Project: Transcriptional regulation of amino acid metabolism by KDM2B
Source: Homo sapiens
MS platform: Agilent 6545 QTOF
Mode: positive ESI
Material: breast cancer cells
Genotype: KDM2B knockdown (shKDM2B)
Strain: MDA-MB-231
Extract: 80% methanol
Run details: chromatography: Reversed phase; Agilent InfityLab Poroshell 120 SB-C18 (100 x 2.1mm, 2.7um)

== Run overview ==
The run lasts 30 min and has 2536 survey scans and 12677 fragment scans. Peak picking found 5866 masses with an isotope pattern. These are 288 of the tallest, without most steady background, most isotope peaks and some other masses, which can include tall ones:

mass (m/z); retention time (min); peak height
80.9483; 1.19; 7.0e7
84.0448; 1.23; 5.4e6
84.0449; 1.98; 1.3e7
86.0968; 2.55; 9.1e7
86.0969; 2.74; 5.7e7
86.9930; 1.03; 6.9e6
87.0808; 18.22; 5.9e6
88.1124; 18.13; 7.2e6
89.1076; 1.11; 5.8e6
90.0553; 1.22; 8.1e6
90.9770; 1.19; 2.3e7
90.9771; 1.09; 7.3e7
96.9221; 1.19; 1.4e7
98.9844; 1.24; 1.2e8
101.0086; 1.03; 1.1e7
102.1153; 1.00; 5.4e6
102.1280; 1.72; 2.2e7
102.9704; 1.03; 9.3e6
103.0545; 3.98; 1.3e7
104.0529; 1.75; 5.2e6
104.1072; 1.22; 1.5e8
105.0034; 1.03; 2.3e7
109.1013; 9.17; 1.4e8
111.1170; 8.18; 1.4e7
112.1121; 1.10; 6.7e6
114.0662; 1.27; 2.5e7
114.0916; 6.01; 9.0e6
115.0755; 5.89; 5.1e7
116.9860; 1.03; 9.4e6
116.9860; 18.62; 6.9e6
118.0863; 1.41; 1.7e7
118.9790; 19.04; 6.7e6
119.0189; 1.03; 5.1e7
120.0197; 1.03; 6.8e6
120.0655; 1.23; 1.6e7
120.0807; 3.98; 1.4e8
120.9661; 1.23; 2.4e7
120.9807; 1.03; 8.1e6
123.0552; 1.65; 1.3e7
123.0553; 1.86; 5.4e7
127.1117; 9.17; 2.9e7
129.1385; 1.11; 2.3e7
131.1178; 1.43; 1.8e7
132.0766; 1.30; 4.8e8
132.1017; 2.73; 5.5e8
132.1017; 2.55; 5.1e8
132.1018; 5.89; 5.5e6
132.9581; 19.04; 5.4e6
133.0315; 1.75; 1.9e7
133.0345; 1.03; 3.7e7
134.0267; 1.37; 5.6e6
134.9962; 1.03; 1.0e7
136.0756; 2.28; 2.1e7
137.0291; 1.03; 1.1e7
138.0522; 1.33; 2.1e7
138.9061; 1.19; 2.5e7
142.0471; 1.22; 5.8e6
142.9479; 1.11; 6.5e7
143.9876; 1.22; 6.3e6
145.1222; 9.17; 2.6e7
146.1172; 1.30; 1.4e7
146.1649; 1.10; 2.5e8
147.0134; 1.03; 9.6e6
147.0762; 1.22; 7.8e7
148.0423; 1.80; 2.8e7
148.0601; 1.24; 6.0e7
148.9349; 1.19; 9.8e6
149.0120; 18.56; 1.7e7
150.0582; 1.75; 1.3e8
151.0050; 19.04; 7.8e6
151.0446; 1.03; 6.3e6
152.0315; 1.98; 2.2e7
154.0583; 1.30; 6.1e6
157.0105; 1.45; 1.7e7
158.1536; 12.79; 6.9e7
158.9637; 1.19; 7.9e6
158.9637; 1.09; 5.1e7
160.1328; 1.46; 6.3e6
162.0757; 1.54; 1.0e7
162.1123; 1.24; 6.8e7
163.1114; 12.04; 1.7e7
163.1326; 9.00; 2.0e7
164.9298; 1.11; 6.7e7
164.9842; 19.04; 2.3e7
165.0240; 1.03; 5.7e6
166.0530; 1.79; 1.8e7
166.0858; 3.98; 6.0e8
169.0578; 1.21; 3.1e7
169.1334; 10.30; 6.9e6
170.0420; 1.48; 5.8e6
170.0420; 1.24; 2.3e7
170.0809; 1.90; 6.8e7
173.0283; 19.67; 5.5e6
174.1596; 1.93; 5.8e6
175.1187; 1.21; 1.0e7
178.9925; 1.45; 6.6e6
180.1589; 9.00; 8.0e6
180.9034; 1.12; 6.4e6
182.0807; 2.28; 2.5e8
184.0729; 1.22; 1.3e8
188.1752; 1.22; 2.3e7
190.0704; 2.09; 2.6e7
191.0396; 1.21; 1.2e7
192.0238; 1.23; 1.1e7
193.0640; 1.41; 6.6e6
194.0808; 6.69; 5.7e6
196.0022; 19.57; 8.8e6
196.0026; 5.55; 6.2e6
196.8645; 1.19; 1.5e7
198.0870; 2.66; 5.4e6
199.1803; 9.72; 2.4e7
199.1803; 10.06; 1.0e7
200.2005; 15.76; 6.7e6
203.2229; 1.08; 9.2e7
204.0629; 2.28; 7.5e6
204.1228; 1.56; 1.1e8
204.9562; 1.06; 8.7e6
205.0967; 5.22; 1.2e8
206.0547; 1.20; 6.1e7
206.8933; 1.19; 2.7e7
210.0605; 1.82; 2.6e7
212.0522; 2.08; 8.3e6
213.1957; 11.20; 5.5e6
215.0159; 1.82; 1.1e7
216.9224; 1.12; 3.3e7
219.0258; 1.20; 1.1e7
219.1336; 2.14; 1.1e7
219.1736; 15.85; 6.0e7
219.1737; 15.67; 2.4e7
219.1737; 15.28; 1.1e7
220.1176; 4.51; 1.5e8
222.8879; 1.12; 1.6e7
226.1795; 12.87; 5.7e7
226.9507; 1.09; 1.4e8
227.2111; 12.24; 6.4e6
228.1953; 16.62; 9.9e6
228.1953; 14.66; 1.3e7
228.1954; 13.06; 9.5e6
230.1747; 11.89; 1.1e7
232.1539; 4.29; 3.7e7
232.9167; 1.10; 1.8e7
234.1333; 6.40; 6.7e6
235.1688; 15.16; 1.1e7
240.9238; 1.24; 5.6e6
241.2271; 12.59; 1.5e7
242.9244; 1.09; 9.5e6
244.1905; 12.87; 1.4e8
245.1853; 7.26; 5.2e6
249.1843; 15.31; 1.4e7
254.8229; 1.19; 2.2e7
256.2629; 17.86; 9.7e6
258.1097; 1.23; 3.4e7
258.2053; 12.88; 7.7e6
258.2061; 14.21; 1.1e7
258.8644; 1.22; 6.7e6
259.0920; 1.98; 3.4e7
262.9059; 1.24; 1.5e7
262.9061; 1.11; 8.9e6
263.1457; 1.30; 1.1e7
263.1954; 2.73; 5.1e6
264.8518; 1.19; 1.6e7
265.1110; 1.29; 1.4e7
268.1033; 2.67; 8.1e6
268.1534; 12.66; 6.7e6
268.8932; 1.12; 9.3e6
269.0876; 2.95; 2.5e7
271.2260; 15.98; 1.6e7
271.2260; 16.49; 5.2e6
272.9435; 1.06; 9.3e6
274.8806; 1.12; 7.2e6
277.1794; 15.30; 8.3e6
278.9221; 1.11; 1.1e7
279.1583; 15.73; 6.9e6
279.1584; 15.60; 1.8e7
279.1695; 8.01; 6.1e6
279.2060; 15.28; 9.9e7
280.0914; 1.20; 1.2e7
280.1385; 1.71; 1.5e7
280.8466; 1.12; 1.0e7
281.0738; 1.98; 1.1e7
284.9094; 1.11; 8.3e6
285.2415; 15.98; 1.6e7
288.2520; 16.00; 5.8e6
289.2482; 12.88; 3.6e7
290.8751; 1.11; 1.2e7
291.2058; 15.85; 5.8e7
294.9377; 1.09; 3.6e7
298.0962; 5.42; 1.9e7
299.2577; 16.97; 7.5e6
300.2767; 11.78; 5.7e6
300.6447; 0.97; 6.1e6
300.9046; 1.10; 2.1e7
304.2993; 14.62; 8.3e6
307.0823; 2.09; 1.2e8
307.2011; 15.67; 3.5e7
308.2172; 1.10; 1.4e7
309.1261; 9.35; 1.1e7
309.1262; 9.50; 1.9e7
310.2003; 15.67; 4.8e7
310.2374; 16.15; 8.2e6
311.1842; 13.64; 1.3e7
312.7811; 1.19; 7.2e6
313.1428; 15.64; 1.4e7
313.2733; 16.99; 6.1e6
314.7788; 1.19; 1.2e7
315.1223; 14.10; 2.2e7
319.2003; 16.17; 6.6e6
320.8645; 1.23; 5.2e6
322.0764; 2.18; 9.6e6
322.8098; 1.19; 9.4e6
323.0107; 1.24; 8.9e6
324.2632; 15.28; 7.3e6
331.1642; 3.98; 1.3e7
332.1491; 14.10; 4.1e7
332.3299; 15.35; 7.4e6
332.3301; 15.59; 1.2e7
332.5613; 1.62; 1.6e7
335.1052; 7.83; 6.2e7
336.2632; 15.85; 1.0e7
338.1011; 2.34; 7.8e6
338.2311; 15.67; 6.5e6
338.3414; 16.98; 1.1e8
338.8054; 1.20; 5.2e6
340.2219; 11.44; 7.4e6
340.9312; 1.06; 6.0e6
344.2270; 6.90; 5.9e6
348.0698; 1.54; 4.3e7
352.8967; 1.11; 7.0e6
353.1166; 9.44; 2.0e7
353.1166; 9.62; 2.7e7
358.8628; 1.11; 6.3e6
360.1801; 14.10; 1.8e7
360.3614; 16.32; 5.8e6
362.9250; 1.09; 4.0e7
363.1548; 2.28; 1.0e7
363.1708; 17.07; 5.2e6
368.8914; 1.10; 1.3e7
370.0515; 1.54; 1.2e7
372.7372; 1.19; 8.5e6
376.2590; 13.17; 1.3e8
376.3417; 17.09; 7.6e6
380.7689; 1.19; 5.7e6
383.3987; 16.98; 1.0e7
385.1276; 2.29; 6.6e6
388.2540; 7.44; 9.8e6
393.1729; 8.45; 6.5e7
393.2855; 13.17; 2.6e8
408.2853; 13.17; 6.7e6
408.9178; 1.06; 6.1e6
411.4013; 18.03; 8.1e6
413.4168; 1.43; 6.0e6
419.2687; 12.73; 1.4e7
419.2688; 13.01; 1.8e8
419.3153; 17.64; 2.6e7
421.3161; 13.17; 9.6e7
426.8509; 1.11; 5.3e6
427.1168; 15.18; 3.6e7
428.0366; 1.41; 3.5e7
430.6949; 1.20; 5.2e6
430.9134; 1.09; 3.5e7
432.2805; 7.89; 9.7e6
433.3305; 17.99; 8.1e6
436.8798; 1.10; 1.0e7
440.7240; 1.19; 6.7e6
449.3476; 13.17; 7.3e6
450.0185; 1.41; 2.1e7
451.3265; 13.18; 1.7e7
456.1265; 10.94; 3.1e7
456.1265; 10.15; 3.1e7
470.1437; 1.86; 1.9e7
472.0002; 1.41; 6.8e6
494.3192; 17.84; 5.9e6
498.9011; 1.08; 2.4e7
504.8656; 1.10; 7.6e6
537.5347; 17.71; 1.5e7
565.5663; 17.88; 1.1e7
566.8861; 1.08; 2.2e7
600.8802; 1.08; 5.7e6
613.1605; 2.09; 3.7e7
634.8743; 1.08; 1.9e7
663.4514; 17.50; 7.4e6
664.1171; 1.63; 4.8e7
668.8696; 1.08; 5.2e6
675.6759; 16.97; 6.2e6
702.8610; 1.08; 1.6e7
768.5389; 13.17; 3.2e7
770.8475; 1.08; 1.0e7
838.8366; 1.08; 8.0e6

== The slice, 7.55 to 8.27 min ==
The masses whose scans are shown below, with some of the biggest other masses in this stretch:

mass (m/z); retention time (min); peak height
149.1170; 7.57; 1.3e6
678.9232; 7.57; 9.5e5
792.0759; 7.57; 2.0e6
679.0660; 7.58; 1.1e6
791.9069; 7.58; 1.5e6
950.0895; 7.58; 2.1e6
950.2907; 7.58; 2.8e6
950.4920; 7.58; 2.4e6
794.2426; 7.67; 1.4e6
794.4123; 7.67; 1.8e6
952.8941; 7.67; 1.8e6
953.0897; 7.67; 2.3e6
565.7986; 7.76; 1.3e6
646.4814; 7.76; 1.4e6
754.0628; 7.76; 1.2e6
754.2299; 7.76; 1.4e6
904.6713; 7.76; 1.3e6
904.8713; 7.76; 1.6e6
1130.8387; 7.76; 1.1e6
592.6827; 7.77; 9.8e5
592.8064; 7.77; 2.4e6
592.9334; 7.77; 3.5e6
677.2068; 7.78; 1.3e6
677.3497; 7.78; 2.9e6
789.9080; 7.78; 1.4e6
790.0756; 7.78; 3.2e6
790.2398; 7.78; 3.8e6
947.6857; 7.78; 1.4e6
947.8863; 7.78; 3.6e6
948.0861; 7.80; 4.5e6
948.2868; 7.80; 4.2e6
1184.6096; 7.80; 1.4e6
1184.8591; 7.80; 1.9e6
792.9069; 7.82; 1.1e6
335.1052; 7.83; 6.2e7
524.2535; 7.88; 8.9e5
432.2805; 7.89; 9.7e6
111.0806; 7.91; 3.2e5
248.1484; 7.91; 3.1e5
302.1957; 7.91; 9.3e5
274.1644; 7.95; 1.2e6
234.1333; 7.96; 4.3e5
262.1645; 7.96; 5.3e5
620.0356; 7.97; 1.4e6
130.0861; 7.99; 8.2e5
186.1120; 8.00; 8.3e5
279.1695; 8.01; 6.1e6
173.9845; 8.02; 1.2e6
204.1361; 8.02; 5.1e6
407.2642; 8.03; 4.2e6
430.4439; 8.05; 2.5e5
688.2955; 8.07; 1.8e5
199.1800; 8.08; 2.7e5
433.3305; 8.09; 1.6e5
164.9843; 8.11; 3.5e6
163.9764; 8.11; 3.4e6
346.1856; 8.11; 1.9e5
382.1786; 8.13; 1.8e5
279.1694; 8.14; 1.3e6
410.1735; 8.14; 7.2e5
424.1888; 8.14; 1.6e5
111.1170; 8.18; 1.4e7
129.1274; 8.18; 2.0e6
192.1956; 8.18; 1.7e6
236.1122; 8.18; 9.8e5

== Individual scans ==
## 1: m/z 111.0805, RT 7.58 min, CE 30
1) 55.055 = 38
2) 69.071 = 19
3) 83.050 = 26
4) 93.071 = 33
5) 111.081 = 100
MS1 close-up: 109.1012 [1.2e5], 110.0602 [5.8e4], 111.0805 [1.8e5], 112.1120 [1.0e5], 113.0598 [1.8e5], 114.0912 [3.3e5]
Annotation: Likely formula C7H10O ([M+H]+, ion C7H11O+). Estimated probability 0.91.
Peaks:
m/z 55.055 C4H7+
m/z 69.071 C5H9+
m/z 83.050 C5H7O+
m/z 93.071 C7H9+
m/z 111.081 C7H11O+ precursor

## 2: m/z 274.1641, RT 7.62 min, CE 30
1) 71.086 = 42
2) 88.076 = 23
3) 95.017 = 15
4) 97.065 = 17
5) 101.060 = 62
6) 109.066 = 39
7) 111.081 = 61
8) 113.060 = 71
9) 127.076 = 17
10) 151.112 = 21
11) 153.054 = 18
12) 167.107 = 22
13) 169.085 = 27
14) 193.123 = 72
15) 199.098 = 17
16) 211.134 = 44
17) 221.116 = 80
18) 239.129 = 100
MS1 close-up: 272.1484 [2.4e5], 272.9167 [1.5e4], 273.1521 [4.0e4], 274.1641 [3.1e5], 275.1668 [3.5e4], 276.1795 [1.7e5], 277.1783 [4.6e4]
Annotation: Composition C13H24NO5+; not identified further. Estimated probability 0.99.
Peaks:
m/z 71.086 C5H11+
m/z 97.065 C6H9O+
m/z 101.060 C5H9O2+
m/z 109.066 C7H9O+
m/z 111.081 C7H11O+
m/z 113.060 C6H9O2+
m/z 127.076 C7H11O2+
m/z 151.112 C10H15O+
m/z 167.107 C10H15O2+
m/z 193.123 C12H17O2+
m/z 211.134 C12H19O3+
m/z 239.129 C13H19O4+

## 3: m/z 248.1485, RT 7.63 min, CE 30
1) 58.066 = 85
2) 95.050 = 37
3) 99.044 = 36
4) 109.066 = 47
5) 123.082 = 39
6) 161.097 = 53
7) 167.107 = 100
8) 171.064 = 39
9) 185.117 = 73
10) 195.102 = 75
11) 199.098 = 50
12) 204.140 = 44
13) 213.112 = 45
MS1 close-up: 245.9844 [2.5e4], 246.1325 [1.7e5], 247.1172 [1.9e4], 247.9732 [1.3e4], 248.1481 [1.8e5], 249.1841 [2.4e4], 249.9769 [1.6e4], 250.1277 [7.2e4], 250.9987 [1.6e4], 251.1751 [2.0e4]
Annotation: Composition C11H22NO5+; not identified further. Estimated probability 0.93.
Peaks:
m/z 95.050 C6H7O+
m/z 99.044 C5H7O2+
m/z 109.066 C7H9O+
m/z 123.082 C8H11O+
m/z 167.107 C10H15O2+
m/z 195.102 C11H15O3+

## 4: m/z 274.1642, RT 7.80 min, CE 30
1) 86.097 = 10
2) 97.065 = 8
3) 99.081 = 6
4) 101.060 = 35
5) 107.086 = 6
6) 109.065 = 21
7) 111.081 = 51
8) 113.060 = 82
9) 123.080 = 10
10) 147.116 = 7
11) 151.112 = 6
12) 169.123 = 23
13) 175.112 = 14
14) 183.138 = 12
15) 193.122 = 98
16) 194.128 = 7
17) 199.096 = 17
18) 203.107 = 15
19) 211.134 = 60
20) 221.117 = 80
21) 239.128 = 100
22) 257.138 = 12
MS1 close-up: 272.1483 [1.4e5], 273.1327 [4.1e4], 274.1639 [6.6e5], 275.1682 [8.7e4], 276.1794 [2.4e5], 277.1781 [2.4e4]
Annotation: Likely formula C13H20O5 ([M+NH4]+, ion C13H24NO5+). Estimated probability 0.97.
Candidates for C13H20O5 [M+NH4]+, with the chance of each:
CC1CC(C)(C2OC(=O)C(C)C(O)C2C)OC1=O (37%)
CC(=O)C1(C)CC2(O)CC(C)(C(C)=O)OC2(C)O1 (8%)
none of these (55%)
Peaks:
m/z 97.065 C6H9O+
m/z 99.081 C6H11O+
m/z 101.060 C5H9O2+
m/z 107.086 C8H11+
m/z 109.065 C7H9O+
m/z 111.081 C7H11O+
m/z 113.060 C6H9O2+
m/z 123.080 C8H11O+
m/z 151.112 C10H15O+
m/z 169.123 C10H17O2+
m/z 175.112 C12H15O+
m/z 183.138 C11H19O2+
m/z 203.107 C13H15O2+
m/z 211.134 C12H19O3+
m/z 221.117 C13H17O3+
m/z 239.128 C13H19O4+

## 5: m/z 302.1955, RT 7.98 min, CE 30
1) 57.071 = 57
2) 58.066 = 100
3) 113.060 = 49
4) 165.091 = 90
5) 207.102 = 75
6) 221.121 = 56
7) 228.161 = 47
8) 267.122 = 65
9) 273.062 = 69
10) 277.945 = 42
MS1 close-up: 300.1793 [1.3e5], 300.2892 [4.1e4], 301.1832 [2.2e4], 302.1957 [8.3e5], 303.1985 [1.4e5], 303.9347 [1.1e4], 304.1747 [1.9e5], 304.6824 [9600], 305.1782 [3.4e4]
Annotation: Composition C15H28NO5+; not identified further. Estimated probability 0.94.
Peaks:
m/z 57.071 C4H9+
m/z 58.066 C3H8N+
m/z 113.060 C6H9O2+
m/z 165.091 C10H13O2+
m/z 207.102 C12H15O3+
m/z 228.161 C12H22NO3+

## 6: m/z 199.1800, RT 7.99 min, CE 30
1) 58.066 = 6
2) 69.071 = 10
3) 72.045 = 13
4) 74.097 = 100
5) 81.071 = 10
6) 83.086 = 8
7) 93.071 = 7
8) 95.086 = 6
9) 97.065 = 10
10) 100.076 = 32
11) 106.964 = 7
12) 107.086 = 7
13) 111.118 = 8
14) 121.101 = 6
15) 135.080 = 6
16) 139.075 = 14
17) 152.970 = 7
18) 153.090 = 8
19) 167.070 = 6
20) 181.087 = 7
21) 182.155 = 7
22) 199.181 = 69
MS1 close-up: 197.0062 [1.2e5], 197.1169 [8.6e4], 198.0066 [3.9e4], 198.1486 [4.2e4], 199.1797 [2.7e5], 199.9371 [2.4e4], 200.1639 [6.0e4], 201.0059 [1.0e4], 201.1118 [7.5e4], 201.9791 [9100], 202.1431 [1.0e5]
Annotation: Likely formula C11H22N2O ([M+H]+, ion C11H23N2O+). Estimated probability 0.92. Class: Organic carbonic acids and derivatives.
Candidates for C11H22N2O [M+H]+, with the chance of each:
3-cyclohexyl-1,1-diethylurea, CCN(CC)C(=O)NC1CCCCC1 (16%)
none of these (84%)
Peaks:
m/z 58.066 C3H8N+
m/z 69.071 C5H9+
m/z 72.045 C3H6NO+
m/z 74.097 C4H12N+
m/z 81.071 C6H9+
m/z 83.086 C6H11+
m/z 93.071 C7H9+
m/z 95.086 C7H11+
m/z 97.065 C6H9O+
m/z 100.076 C5H10NO+
m/z 107.086 C8H11+
m/z 111.118 C8H15+
m/z 121.101 C9H13+
m/z 182.155 C11H20NO+
m/z 199.181 C11H23N2O+ precursor

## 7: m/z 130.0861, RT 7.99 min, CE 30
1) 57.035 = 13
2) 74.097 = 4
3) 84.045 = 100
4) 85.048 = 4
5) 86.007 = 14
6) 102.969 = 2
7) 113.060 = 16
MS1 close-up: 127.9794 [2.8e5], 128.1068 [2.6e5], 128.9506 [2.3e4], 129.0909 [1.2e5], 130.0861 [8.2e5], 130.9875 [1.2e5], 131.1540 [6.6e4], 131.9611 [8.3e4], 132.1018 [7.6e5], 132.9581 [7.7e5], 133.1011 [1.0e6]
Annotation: Composition C6H12NO2+; not identified further. Estimated probability 0.98.
Peaks:
m/z 57.035 C3H5O+
m/z 84.045 C4H6NO+
m/z 113.060 C6H9O2+

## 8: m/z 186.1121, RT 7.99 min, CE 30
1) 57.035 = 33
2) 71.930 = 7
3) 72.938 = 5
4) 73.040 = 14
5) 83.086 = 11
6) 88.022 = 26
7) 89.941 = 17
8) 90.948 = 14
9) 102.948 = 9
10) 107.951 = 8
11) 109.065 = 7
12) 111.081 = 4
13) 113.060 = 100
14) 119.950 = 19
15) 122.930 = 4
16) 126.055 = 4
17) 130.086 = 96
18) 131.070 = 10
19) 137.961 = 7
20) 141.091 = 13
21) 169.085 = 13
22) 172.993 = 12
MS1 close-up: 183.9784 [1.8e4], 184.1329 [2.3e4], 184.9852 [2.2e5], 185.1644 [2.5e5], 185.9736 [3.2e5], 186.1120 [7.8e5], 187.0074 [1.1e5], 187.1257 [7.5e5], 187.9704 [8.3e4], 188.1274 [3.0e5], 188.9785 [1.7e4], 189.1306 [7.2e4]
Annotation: Composition C9H16NO3+; not identified further. Estimated probability 0.99.
Peaks:
m/z 57.035 C3H5O+
m/z 83.086 C6H11+
m/z 109.065 C7H9O+
m/z 111.081 C7H11O+
m/z 113.060 C6H9O2+
m/z 131.070 C6H11O3+
m/z 141.091 C8H13O2+

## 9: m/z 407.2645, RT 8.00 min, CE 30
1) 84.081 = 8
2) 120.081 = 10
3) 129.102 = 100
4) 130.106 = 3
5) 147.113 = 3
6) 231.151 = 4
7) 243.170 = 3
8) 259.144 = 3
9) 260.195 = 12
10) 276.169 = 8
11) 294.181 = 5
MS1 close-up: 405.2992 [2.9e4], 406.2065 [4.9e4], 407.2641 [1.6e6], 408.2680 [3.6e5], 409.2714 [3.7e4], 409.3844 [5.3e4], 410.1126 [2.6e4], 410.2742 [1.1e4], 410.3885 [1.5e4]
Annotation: [M+H]+ of C21H34N4O4; a weak lead is Lys-Phe-Leu, CC(C)CC(NC(=O)C(Cc1ccccc1)NC(=O)C(N)CCCCN)C(=O)O or something close to it. Estimated probability 0.52. Class: Polypeptides.
Candidates for C21H34N4O4 [M+H]+, with the chance of each:
Lys-Phe-Leu, CC(C)CC(NC(=O)C(Cc1ccccc1)NC(=O)C(N)CCCCN)C(=O)O (8%)
Lys-Phe-Ile, CCC(C)C(NC(=O)C(Cc1ccccc1)NC(=O)C(N)CCCCN)C(=O)O (5%)
none of these (87%)
Peaks:
m/z 84.081 C5H10N+
m/z 120.081 C8H10N+
m/z 129.102 C6H13N2O+
m/z 294.181 C15H24N3O3+

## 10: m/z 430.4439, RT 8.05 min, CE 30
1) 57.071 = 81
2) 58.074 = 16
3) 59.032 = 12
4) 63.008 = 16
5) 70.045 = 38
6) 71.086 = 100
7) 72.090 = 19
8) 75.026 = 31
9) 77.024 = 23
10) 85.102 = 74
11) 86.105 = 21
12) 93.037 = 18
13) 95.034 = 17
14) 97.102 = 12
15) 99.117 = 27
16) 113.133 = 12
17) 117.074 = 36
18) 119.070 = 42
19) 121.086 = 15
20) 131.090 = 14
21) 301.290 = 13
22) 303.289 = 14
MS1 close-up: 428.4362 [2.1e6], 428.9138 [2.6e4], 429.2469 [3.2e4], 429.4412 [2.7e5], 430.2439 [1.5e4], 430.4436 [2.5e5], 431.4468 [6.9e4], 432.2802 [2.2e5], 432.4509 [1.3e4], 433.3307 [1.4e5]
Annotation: Fragments with one fitting formula: 121.086 C5H13O3+, 119.070 C5H11O3+, 113.133 C8H17+, 99.117 C7H15+, 97.102 C7H13+, 85.102 C6H13+, 77.024 C2H5O3+. Formula: undetermined. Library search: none.

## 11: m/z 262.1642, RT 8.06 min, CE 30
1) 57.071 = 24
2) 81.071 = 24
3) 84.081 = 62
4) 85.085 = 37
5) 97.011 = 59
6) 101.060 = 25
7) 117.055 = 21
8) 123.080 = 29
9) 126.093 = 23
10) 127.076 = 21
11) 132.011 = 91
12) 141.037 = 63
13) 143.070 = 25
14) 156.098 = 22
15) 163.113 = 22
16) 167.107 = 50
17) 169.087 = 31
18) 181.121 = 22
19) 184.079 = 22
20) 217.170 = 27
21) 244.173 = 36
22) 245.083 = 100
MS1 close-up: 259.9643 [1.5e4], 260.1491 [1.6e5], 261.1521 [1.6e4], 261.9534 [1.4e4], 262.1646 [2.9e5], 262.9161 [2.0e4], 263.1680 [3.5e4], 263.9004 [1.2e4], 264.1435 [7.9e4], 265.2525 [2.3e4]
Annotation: Best ion formula, uncertain: C12H24NO5+. A better scan would help confirm this.

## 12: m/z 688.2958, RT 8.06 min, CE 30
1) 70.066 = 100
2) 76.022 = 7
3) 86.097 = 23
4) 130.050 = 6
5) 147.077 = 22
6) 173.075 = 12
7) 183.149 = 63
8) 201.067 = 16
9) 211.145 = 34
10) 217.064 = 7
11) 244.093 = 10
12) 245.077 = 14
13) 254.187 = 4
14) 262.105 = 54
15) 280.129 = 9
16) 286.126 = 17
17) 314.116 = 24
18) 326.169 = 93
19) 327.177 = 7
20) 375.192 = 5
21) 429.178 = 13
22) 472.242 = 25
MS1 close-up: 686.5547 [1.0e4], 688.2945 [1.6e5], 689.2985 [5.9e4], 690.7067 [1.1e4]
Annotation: Best ion formula, uncertain: C28H46N7O11S+. Estimated probability 0.51.
Peaks:
m/z 70.066 C4H8N+
m/z 76.022 C2H6NS+
m/z 86.097 C5H12N+
m/z 130.050 C5H8NO3+
m/z 147.077 C5H11N2O3+
m/z 173.075 C7H13N2OS+
m/z 183.149 C10H19N2O+
m/z 201.067 C11H9N2O2+
m/z 211.145 C11H19N2O2+
m/z 244.093 C9H14N3O5+
m/z 245.077 C7H11N5O5+•
m/z 254.187 C13H24N3O2+
m/z 262.105 C9H16N3O6+
m/z 472.242 C20H34N5O8+

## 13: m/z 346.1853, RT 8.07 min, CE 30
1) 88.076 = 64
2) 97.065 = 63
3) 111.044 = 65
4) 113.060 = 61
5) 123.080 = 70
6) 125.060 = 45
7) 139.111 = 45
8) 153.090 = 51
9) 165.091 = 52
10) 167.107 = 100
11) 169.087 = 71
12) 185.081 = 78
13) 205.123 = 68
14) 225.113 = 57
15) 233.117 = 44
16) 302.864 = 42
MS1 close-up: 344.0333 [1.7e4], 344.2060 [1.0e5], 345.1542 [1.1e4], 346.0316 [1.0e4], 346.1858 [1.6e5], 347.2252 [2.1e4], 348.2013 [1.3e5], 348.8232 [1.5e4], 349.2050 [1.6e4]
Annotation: Composition C16H28NO7+; not identified further. A better scan would help confirm this. Estimated probability 0.92.
Peaks:
m/z 97.065 C6H9O+
m/z 111.044 C6H7O2+
m/z 113.060 C6H9O2+
m/z 123.080 C8H11O+
m/z 125.060 C7H9O2+
m/z 139.111 C9H15O+
m/z 165.091 C10H13O2+
m/z 167.107 C10H15O2+
m/z 169.087 C9H13O3+
m/z 185.081 C9H13O4+
m/z 205.123 C13H17O2+
m/z 225.113 C12H17O4+

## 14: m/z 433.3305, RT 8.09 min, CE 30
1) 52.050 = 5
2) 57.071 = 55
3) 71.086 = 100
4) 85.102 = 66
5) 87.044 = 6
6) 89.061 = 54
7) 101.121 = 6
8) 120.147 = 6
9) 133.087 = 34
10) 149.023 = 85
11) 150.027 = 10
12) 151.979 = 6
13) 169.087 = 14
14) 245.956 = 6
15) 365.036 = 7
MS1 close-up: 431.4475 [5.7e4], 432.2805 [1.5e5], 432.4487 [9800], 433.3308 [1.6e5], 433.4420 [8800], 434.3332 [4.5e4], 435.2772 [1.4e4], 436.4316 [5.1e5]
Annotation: Likely formula C27H44O4 ([M+H]+, ion C27H45O4+). Estimated probability 0.88. Class: Benzene and substituted derivatives.
Candidates for C27H44O4 [M+H]+, with the chance of each:
CC(C)CCCCCCCOC(=O)c1ccccc1C(=O)OCCCCCCC(C)C (14%)
2-O-decyl 1-O-nonyl benzene-1,2-dicarboxylate, CCCCCCCCCCOC(=O)c1ccccc1C(=O)OCCCCCCCCC (9%)
none of these (77%)
Peaks:
m/z 57.071 C4H9+
m/z 71.086 C5H11+
m/z 85.102 C6H13+
m/z 87.044 C4H7O2+
m/z 149.023 C8H5O3+
m/z 169.087 C9H13O3+

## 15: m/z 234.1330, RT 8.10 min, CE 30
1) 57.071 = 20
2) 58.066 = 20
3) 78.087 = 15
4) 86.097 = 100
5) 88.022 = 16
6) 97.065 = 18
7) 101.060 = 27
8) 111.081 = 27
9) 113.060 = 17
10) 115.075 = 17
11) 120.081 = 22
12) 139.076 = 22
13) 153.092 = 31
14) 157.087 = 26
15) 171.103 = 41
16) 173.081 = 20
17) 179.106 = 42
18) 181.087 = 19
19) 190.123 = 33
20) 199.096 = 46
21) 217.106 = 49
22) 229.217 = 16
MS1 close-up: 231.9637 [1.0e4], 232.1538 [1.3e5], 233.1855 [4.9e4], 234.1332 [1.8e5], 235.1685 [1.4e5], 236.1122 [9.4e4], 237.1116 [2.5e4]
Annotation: Composition C10H20NO5+; not identified further. Estimated probability 1.00.
Peaks:
m/z 57.071 C4H9+
m/z 97.065 C6H9O+
m/z 101.060 C5H9O2+
m/z 111.081 C7H11O+
m/z 113.060 C6H9O2+
m/z 115.075 C6H11O2+
m/z 139.076 C8H11O2+
m/z 153.092 C9H13O2+
m/z 157.087 C8H13O3+
m/z 171.103 C9H15O3+
m/z 173.081 C8H13O4+
m/z 181.087 C10H13O3+

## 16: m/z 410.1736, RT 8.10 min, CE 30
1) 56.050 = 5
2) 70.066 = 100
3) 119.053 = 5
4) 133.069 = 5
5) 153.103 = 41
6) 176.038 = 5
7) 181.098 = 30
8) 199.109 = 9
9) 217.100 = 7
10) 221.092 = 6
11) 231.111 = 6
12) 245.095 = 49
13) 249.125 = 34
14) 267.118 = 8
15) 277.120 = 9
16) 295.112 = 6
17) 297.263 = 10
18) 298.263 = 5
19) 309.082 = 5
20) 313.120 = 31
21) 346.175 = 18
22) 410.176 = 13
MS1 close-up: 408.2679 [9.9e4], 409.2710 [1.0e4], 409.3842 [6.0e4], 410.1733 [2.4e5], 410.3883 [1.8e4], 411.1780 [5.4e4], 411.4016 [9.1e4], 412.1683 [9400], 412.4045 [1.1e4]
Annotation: Likely formula C19H27N3O5S ([M+H]+, ion C19H28N3O5S+). Estimated probability 0.99. Class: Polypeptides.
Candidates for C19H27N3O5S [M+H]+, with the chance of each:
CS(=O)CCC(NC(=O)C1CCCN1)C(=O)NC(Cc1ccccc1)C(=O)O (in silico) (22%)
none of these (78%)
Peaks:
m/z 56.050 C3H6N+
m/z 70.066 C4H8N+
m/z 119.053 C5H11OS+
m/z 133.069 C6H13OS+
m/z 153.103 C8H13N2O+
m/z 176.038 C6H10NO3S+
m/z 181.098 C9H13N2O2+
m/z 199.109 C9H15N2O3+
m/z 221.092 C11H13N2O3+
m/z 245.095 C16H11N3+•
m/z 249.125 C13H17N2O3+
m/z 267.118 C13H19N2O2S+
m/z 277.120 C14H17N2O4+
m/z 295.112 C14H19N2O3S+
m/z 313.120 C17H17N2O4+
m/z 410.176 C19H28N3O5S+ precursor

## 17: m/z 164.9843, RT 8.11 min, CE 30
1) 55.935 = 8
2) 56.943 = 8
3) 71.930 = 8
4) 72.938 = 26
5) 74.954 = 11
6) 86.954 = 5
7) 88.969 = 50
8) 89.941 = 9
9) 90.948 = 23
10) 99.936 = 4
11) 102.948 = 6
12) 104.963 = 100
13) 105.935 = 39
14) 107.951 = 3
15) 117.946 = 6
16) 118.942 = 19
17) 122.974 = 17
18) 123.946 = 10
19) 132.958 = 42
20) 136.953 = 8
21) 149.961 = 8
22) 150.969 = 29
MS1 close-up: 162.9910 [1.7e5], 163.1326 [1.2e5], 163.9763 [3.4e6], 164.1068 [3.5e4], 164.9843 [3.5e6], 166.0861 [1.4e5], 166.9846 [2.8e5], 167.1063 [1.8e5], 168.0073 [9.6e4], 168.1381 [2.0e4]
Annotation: Reads as inorganic or metal-containing ion. Estimated probability 0.80.

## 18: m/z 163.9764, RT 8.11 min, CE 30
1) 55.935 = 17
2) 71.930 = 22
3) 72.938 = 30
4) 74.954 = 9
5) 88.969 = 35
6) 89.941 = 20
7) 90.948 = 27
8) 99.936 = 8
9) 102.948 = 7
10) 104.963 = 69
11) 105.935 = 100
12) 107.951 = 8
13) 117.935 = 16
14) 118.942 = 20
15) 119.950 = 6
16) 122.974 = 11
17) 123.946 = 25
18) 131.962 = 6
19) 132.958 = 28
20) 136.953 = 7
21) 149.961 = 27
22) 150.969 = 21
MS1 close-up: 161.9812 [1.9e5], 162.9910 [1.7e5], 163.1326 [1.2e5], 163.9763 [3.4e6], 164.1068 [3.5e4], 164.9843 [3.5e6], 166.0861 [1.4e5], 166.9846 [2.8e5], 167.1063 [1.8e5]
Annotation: Reads as inorganic or metal-containing ion. Estimated probability 0.80.

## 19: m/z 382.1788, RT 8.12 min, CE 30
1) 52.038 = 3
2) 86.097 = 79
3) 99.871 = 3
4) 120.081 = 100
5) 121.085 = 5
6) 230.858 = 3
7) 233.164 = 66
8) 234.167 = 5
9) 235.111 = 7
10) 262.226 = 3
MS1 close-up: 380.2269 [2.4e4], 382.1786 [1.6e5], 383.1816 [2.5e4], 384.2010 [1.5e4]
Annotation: Likely formula C18H27N3O4S ([M+H]+, ion C18H28N3O4S+). Estimated probability 1.00. Class: Polypeptides.
Candidates for C18H27N3O4S [M+H]+, with the chance of each:
Phe-Leu-Cys, CC(C)CC(NC(=O)C(N)Cc1ccccc1)C(=O)NC(CS)C(=O)O (13%)
Phe-Ile-Cys, CCC(C)C(NC(=O)C(N)Cc1ccccc1)C(=O)NC(CS)C(=O)O (10%)
none of these (77%)
Peaks:
m/z 86.097 C5H12N+
m/z 120.081 C8H10N+

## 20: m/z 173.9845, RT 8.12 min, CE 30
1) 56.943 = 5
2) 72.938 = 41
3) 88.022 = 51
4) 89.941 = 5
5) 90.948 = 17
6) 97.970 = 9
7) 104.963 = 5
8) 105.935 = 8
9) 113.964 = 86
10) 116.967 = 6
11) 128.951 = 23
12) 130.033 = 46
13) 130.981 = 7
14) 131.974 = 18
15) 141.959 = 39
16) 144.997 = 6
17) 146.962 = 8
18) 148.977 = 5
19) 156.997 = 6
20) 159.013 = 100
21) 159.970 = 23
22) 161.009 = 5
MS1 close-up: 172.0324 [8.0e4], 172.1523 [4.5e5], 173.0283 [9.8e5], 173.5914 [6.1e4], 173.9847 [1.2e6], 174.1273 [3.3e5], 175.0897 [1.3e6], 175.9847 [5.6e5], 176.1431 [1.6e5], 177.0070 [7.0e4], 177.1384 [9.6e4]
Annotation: Reads as inorganic or metal-containing ion. Estimated probability 0.80.

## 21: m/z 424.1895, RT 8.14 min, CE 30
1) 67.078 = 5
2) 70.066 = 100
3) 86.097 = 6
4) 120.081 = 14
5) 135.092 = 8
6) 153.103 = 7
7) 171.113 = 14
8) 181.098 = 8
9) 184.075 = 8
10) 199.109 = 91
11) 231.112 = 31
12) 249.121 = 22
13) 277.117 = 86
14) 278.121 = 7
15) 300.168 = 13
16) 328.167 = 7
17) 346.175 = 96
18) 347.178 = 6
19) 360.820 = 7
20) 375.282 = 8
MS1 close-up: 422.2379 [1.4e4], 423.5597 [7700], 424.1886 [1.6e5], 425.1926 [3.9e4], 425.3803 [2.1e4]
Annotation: Fragments with one fitting formula: 171.113 C8H15N2O2+, 153.103 C8H13N2O+, 135.092 C8H11N2+, 120.081 C8H10N+, 86.097 C5H12N+, 70.066 C4H8N+. Possible markers: 70.066 (proline immonium). Formula: undetermined. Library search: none.

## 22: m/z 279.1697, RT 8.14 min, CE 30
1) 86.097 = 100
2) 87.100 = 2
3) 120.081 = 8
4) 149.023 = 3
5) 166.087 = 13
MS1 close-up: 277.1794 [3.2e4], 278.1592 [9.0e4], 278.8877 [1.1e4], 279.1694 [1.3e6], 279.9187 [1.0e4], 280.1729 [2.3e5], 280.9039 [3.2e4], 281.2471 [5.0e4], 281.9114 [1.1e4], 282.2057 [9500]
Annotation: [M+H]+ of C15H22N2O3; a weak lead is H-Leu-Phe-OH, CC(C)CC(N)C(=O)NC(Cc1ccccc1)C(=O)O or something close to it. Estimated probability 0.52. Class: Carboxylic acids and derivatives.
Peaks:
m/z 86.097 C5H12N+
m/z 120.081 C8H10N+
m/z 166.087 C9H12NO2+

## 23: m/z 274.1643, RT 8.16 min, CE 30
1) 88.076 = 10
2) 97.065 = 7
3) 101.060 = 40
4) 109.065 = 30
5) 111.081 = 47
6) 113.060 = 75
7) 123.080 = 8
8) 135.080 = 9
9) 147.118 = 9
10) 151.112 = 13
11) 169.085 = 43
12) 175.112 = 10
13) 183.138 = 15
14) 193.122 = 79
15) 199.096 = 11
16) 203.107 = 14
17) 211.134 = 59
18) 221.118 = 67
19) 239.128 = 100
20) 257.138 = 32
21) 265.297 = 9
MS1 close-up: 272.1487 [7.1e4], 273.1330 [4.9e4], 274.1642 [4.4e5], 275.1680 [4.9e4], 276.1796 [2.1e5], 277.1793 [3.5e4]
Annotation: Likely formula C13H20O5 ([M+NH4]+, ion C13H24NO5+). Estimated probability 0.96.
Candidates for C13H20O5 [M+NH4]+, with the chance of each:
CC1CC(C)(C2OC(=O)C(C)C(O)C2C)OC1=O (37%)
CC(=O)C1(C)CC2(O)CC(C)(C(C)=O)OC2(C)O1 (8%)
none of these (55%)
Peaks:
m/z 97.065 C6H9O+
m/z 101.060 C5H9O2+
m/z 109.065 C7H9O+
m/z 111.081 C7H11O+
m/z 113.060 C6H9O2+
m/z 123.080 C8H11O+
m/z 135.080 C9H11O+
m/z 147.118 C11H15+
m/z 151.112 C10H15O+
m/z 175.112 C12H15O+
m/z 183.138 C11H19O2+
m/z 203.107 C13H15O2+
m/z 211.134 C12H19O3+
m/z 221.118 C13H17O3+
m/z 239.128 C13H19O4+

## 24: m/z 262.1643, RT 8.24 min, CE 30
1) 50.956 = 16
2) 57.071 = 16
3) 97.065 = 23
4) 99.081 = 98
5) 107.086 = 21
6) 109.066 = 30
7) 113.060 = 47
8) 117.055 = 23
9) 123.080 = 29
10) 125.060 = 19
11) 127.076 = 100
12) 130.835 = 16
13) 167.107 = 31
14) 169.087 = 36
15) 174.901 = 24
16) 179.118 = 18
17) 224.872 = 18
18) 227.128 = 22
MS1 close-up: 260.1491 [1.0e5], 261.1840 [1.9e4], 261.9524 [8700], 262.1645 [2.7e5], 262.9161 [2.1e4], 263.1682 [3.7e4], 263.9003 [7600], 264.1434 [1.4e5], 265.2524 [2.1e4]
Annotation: Composition C12H24NO5+; not identified further. Estimated probability 0.99.
Peaks:
m/z 57.071 C4H9+
m/z 97.065 C6H9O+
m/z 99.081 C6H11O+
m/z 107.086 C8H11+
m/z 109.066 C7H9O+
m/z 113.060 C6H9O2+
m/z 117.055 C5H9O3+
m/z 123.080 C8H11O+
m/z 125.060 C7H9O2+
m/z 127.076 C7H11O2+
m/z 167.107 C10H15O2+
m/z 169.087 C9H13O3+
m/z 227.128 C12H19O4+

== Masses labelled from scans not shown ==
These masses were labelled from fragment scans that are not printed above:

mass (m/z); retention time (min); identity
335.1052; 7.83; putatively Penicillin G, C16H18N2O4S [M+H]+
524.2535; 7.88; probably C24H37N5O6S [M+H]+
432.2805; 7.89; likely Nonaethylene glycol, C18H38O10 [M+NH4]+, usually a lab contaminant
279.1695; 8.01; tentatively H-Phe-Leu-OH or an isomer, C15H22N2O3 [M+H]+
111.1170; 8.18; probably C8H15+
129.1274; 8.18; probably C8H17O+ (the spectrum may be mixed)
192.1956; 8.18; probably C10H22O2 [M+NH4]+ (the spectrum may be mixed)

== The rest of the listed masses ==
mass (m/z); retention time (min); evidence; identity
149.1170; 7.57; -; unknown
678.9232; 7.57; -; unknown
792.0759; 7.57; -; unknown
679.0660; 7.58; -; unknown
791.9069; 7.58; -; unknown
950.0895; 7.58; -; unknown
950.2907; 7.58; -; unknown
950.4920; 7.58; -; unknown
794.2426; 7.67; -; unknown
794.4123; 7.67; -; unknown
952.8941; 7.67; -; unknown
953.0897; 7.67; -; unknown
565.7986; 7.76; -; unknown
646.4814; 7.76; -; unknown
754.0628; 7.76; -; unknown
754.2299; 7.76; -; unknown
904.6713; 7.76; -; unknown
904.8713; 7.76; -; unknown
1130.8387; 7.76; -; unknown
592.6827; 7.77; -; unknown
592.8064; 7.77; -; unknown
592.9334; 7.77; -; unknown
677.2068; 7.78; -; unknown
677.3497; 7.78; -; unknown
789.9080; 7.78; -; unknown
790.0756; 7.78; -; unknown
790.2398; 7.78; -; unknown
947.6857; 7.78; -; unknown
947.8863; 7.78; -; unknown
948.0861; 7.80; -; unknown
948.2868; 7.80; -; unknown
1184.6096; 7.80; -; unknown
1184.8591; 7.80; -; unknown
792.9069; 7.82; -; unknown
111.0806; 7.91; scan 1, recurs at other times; probably C7H10O [M+H]+ (perhaps background, or a peak's tail)
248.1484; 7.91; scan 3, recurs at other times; C11H22NO5+ (perhaps background, or a peak's tail)
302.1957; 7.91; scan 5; C15H28NO5+
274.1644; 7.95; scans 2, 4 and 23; probably C13H20O5 [M+NH4]+
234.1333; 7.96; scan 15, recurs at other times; C10H20NO5+ (perhaps background, or a peak's tail)
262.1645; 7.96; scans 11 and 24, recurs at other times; tentatively C12H24NO5+ (perhaps background, or a peak's tail)
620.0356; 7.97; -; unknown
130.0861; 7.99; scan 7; C6H12NO2+
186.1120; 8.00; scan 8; C9H16NO3+
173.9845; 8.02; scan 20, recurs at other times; probably an inorganic or metal-containing ion (perhaps background, or a peak's tail)
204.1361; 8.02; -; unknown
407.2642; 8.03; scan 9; tentatively Lys-Phe-Leu or an isomer, C21H34N4O4 [M+H]+
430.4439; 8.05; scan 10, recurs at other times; unknown (perhaps background, or a peak's tail)
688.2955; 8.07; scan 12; tentatively C28H46N7O11S+
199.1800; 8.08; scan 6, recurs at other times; probably C11H22N2O [M+H]+ (perhaps background, or a peak's tail)
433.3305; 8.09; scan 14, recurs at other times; probably C27H44O4 [M+H]+ (perhaps background, or a peak's tail)
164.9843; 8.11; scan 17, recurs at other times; probably an inorganic or metal-containing ion (perhaps background, or a peak's tail)
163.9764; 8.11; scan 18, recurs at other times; probably an inorganic or metal-containing ion (perhaps background, or a peak's tail)
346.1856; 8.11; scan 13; probably C16H28NO7+
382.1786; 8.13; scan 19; probably C18H27N3O4S [M+H]+
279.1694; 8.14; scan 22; tentatively H-Leu-Phe-OH or an isomer, C15H22N2O3 [M+H]+
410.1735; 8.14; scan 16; probably C19H27N3O5S [M+H]+
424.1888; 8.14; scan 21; unknown
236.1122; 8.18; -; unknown